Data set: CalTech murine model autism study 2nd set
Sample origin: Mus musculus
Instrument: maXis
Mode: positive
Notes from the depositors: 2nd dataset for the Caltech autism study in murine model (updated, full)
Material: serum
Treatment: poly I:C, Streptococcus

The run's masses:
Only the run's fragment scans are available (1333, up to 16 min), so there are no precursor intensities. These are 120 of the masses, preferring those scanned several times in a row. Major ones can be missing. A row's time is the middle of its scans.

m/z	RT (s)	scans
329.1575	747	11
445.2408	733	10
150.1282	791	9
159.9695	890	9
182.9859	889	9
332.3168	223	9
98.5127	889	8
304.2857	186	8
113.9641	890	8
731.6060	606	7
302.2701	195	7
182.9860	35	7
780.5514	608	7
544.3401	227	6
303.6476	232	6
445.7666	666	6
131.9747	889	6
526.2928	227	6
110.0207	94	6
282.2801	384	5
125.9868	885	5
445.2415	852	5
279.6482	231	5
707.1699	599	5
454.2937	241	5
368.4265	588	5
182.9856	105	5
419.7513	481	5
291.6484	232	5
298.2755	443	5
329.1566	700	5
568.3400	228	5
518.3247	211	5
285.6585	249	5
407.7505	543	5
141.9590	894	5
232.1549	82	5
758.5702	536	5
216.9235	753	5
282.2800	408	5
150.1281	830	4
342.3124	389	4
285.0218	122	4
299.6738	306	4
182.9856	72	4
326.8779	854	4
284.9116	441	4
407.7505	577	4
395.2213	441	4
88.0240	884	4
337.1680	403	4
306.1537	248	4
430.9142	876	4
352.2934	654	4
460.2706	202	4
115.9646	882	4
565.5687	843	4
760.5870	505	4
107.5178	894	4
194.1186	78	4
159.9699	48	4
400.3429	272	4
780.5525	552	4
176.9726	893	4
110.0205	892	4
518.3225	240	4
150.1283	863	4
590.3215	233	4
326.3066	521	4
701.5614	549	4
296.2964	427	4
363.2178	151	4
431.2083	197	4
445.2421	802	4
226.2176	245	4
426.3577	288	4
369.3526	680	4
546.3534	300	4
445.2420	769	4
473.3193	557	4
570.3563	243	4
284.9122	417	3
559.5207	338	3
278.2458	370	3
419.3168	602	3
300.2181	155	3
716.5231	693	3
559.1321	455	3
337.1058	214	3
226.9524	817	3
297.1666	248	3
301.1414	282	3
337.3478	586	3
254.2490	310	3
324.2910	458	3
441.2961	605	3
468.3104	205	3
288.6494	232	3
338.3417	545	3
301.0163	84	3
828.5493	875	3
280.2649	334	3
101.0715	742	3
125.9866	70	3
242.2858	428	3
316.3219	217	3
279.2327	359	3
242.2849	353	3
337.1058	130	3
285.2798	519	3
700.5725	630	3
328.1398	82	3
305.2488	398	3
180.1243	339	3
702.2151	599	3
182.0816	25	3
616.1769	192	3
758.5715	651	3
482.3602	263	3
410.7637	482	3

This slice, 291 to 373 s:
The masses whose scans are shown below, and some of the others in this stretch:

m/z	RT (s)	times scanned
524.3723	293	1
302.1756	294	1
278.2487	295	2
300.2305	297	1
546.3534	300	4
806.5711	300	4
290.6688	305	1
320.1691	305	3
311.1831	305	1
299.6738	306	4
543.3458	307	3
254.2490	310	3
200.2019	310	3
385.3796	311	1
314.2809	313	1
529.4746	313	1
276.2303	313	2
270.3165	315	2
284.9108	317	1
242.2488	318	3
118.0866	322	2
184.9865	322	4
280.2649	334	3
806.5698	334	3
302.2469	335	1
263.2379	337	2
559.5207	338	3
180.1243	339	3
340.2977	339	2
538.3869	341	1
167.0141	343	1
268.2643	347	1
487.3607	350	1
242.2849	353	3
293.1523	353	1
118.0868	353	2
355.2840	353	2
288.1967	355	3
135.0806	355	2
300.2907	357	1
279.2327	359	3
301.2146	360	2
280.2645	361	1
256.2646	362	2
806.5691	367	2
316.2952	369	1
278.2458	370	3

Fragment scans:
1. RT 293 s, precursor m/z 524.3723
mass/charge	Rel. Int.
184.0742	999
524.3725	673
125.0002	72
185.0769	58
Assigned ions: 184.0742 C5H15NO4P+, 125.0002 C2H6O4P+. The ion is C26H55NO7P+. (p = 1.00)

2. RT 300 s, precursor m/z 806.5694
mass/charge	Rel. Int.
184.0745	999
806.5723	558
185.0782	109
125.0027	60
Level 3: PC 38:6 | C46H80NO8P | [M+H]+.

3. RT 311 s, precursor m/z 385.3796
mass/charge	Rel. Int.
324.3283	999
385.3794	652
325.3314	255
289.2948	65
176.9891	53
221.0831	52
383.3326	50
Best ion formula, uncertain: C23H49N2O2+. (p = 0.58).
Ranked candidates for C23H48N2O2 [M+H]+:
  N,N-dimethyl-3-(octadecanoylamino)propan-1-amine oxide, CCCCCCCCCCCCCCCCCC(=O)NCCC[N+](C)(C)[O-], p=0.07
  N-[3-(2-hydroxyethylamino)propyl]octadecanamide, CCCCCCCCCCCCCCCCCC(=O)NCCCNCCO, p=0.05
  N-[3-(1-hydroxyethylamino)propyl]octadecanamide, CCCCCCCCCCCCCCCCCC(=O)NCCCNC(C)O, p=0.04
  none of these, p=0.84

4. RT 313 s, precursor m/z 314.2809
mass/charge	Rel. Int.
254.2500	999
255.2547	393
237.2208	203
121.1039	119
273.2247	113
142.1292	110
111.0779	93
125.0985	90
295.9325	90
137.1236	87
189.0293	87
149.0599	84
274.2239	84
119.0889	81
Formula candidates: C17H36N3O2+, score 0.12. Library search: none.

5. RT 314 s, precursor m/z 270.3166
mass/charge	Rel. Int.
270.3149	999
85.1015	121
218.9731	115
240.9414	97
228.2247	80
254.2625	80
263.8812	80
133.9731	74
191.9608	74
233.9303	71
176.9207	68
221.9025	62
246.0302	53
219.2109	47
Best ion formula, uncertain: C18H40N+.

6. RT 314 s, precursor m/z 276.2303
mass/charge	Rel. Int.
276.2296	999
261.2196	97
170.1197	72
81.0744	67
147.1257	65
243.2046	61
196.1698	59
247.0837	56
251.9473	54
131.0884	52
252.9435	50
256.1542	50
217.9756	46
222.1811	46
The ion is C16H31NNaO+. This ion alone may not settle the call.

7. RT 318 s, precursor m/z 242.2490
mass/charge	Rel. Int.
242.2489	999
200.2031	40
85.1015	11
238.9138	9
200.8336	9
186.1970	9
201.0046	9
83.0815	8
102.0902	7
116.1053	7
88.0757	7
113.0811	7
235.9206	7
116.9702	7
Precursor loses C3H6 to 200.2031. Fragment formulas: 88.0757 C4H10NO+, 85.1015 C6H13+. Ion C15H32NO+, likely [M+H]+ of C15H31NO; structure open.

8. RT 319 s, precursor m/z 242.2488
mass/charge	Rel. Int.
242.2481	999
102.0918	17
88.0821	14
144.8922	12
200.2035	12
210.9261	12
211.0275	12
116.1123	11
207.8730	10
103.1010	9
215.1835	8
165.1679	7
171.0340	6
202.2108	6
The ion is C15H32NO+. A better scan would help confirm this.

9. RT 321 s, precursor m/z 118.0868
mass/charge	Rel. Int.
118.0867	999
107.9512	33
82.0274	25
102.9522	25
Best ion formula, uncertain: C5H12NO2+.

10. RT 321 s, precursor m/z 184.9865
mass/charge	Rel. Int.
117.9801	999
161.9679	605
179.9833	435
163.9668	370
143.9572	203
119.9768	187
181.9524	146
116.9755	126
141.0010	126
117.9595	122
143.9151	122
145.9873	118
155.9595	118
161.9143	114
Reads as inorganic or metal-containing ion. (p = 0.80)

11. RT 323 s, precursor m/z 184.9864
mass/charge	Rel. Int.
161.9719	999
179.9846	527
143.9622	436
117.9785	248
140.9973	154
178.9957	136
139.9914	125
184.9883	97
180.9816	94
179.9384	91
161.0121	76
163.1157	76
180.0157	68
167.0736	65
Reads as inorganic or metal-containing ion. A better scan would help confirm this. (p = 0.78)

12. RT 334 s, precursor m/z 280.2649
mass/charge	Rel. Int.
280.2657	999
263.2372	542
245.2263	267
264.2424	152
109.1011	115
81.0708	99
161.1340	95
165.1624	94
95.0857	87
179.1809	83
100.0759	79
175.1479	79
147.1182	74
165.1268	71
Precursor loses NH3 to 263.2372, H2O + NH3 to 245.2263. Assigned product ions: 263.2372 C18H31O+, 245.2263 C18H29+. Ion C18H34NO+, likely [M+H]+ of C18H33NO; structure open. (p = 0.78)

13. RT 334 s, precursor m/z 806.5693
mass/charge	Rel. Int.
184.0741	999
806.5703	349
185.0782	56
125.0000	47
Fragments: 184.0741 C5H15NO4P+, 125.0000 C2H6O4P+. Fragments are those of a phosphatidylcholine. Mass fits PC 38:6, C46H80NO8P, as [M+H]+. Sum composition; the individual chains are not resolved.

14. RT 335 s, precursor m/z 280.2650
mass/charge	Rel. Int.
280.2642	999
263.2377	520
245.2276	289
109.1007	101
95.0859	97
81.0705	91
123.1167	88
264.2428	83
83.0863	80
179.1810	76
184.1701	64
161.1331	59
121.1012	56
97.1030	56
Precursor loses NH3 to 263.2377, H2O + NH3 to 245.2276. Tentatively the lipid FA 18:2 amide (C18H33NO, [M+H]+). (p = 0.58)

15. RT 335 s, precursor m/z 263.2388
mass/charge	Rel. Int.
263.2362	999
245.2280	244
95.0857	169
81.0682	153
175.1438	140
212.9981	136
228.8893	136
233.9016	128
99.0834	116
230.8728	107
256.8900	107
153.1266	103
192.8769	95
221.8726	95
Comes out with scan 14, and together they fit one molecule, C18H33NO, as [M+H]+ there and [M+H-NH3]+ here. That would make the ion C18H31O+.

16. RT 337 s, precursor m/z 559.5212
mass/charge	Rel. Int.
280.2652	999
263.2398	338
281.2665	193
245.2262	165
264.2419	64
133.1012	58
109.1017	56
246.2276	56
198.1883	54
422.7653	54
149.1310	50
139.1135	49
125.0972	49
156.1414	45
Elutes with scan 14, and together they fit one molecule, C18H33NO, as [M+H]+ there and [2M+H]+ here. Tentatively the lipid FA 18:2 amide (C18H33NO, [2M+H]+). This ion alone may not settle the call. (p = 0.67)

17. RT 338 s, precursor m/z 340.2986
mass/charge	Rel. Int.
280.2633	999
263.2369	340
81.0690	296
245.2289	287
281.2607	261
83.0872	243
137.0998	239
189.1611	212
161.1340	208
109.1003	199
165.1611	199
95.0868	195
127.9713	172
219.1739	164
No formula scored well. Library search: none.

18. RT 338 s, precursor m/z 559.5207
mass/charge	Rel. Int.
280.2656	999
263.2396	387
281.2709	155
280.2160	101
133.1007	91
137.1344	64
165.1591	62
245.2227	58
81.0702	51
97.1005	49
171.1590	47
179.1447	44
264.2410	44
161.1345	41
Appears at about the same time as scan 14, and the two masses fit one molecule, C18H33NO, as [M+H]+ there and [2M+H]+ here. Tentatively the lipid FA 18:2 amide (C18H33NO, [2M+H]+). This ion alone may not settle the call. (p = 0.67)

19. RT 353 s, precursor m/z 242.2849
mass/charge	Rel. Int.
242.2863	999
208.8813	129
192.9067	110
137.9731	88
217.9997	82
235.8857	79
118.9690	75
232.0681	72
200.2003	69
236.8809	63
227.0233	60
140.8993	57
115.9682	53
Best ion formula, uncertain: C16H36N+.

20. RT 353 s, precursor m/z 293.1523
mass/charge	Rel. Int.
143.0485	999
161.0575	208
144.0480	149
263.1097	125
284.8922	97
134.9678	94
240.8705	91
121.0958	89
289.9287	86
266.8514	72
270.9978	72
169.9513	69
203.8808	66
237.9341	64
Ion C18H22NaO2+, likely [M+Na]+ of C18H22O2; structure open. This ion alone may not settle the call. (p = 0.81)

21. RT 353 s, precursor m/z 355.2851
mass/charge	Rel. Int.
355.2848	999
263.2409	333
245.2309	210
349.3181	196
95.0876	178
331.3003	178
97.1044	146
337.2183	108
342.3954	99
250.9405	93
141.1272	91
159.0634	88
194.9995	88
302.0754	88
Best ion formula, uncertain: C21H39O4+. Much of the strong signal is not assigned to this ion.

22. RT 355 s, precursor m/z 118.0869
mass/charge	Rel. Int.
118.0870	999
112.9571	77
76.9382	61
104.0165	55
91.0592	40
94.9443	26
Best ion formula, uncertain: C5H12NO2+.

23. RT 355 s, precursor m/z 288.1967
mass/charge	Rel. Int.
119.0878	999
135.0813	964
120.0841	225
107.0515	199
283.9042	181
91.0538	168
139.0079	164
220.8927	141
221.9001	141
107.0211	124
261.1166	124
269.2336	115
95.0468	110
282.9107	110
Comes out with scan 20, and the two masses fit one molecule, C18H22O2, as [M+Na]+ there and [M+NH4]+ here. So this ion is probably C18H26NO2+.

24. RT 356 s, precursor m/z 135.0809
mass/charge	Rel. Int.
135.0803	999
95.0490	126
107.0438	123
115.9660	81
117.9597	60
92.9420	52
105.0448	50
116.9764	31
Best ion formula, uncertain: C9H11O+. A better scan would help confirm this.

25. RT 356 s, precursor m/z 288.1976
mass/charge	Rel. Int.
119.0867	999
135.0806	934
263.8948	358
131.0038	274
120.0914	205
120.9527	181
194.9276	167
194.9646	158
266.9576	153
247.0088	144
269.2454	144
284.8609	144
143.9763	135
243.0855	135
Elutes with scan 20, and the two masses fit one molecule, C18H22O2, as [M+Na]+ there and [M+NH4]+ here. So this ion is probably C18H26NO2+.

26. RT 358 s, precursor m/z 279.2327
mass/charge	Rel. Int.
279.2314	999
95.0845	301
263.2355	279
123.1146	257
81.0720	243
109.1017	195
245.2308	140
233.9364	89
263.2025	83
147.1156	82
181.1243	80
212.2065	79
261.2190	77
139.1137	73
Fragment formulas: 263.2025 C17H27O2+, 109.1017 C8H13+, 95.0845 C7H11+. The ion is C18H31O2+.

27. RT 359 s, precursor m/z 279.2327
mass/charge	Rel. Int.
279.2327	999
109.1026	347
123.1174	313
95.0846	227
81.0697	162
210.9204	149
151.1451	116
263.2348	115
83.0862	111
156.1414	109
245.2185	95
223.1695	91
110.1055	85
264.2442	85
Precursor loses C4H8 to 223.1695. Assigned product ions: 223.1695 C14H23O2+, 123.1174 C9H15+, 109.1026 C8H13+, 95.0846 C7H11+, 83.0862 C6H11+, 81.0697 C6H9+. The ion is C18H31O2+.

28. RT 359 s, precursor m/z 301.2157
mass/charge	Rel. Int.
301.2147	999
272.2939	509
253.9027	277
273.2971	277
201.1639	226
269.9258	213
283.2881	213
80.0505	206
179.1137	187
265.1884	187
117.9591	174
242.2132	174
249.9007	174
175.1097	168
The ion is C18H30NaO2+. This ion alone may not settle the call.

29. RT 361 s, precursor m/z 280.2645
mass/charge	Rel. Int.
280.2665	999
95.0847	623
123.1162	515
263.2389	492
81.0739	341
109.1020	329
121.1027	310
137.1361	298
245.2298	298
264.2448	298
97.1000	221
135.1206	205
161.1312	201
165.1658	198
Precursor loses NH3 to 263.2389. Fragment formulas: 263.2389 C18H31O+, 123.1162 C9H15+, 109.1020 C8H13+, 95.0847 C7H11+. Tentatively the lipid FA 18:2 amide (C18H33NO, [M+H]+).

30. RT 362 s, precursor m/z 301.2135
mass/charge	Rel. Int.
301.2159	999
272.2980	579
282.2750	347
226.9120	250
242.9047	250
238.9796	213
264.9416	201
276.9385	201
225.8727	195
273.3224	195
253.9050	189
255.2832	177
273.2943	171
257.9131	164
Best ion formula, uncertain: C18H30NaO2+. This ion alone may not settle the call. Much of the strong signal is not assigned to this ion.

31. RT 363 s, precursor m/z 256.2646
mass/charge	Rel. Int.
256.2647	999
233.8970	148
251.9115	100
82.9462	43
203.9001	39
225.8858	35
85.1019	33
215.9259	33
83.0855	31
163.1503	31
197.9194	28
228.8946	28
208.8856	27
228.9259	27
Best ion formula, uncertain: C16H34NO+. A better scan would help confirm this.

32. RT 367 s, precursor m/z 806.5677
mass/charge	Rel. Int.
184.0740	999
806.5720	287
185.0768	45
Ion C46H81NO8P+, likely [M+H]+ of C46H80NO8P; structure open. (p = 0.94) Likely class: Glycerophospholipids.

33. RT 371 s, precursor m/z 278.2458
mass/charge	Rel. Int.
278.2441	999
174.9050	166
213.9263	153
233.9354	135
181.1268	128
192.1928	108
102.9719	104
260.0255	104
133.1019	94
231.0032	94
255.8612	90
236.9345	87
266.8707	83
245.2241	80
Best ion formula, uncertain: C16H33NNaO+. This ion alone may not settle the call.

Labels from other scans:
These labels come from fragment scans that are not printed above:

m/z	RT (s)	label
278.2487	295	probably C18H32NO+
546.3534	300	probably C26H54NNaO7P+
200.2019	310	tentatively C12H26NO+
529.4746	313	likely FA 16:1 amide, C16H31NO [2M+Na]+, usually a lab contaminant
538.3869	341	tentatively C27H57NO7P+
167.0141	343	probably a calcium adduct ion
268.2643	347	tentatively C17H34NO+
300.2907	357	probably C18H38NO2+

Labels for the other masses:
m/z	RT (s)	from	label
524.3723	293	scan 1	C26H55NO7P+
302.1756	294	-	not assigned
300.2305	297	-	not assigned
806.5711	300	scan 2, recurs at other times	PC 38:6, C46H80NO8P [M+H]+ (perhaps background, or a peak's tail)
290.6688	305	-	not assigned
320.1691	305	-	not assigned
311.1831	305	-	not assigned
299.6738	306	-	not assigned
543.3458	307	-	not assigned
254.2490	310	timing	probably [M+H]+ of the molecule that gives 529.4746 (likely FA 16:1 amide), usually a lab contaminant
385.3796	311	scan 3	tentatively C23H49N2O2+
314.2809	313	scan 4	not assigned
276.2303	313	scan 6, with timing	probably [M+Na]+ of the molecule that gives 529.4746 (likely FA 16:1 amide), usually a lab contaminant
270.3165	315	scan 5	tentatively C18H40N+
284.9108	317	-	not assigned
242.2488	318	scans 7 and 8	probably C15H31NO [M+H]+
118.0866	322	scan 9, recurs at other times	tentatively C5H12NO2+ (perhaps background, or a peak's tail)
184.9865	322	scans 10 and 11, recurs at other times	probably an inorganic or metal-containing ion (perhaps background, or a peak's tail)
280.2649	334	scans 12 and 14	tentatively FA 18:2 amide, C18H33NO [M+H]+
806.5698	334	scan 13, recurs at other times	PC 38:6, C46H80NO8P [M+H]+ (perhaps background, or a peak's tail)
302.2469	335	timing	probably [M+Na]+ of the molecule that gives 280.2649 (tentatively FA 18:2 amide)
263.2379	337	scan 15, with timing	probably [M+H-NH3]+ of the molecule that gives 280.2649 (tentatively FA 18:2 amide)
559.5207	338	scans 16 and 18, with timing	probably [2M+H]+ of the molecule that gives 280.2649 (tentatively FA 18:2 amide)
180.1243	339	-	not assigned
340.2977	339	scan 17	not assigned
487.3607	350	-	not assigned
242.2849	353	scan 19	tentatively C16H36N+
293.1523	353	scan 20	probably C18H22O2 [M+Na]+
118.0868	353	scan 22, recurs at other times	tentatively C5H12NO2+ (perhaps background, or a peak's tail)
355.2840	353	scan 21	tentatively C21H39O4+ (the spectrum may be mixed)
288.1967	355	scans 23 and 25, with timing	probably [M+NH4]+ of the molecule that gives 293.1523 (C18H22O2)
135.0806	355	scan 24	tentatively C9H11O+
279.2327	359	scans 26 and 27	probably C18H31O2+
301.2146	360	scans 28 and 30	probably C18H30NaO2+
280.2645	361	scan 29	tentatively FA 18:2 amide, C18H33NO [M+H]+
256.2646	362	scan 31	tentatively C16H34NO+
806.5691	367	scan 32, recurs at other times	probably C46H80NO8P [M+H]+ (perhaps background, or a peak's tail)
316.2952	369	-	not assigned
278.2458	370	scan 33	tentatively C16H33NNaO+

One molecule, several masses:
- At 313 s, 3 masses probably come from one molecule, likely FA 16:1 amide (C16H31NO), usually a lab contaminant: 529.4746 [2M+Na]+, 254.2490 [M+H]+ and 276.2303 [M+Na]+.
- At 334 s, 4 masses probably come from one molecule, tentatively FA 18:2 amide (C18H33NO): 280.2649 [M+H]+, 302.2469 [M+Na]+, 559.5207 [2M+H]+ and 263.2379 [M+H-NH3]+.
- At 353 s, 2 masses probably come from one molecule, C18H22O2: 293.1523 [M+Na]+ and 288.1967 [M+NH4]+.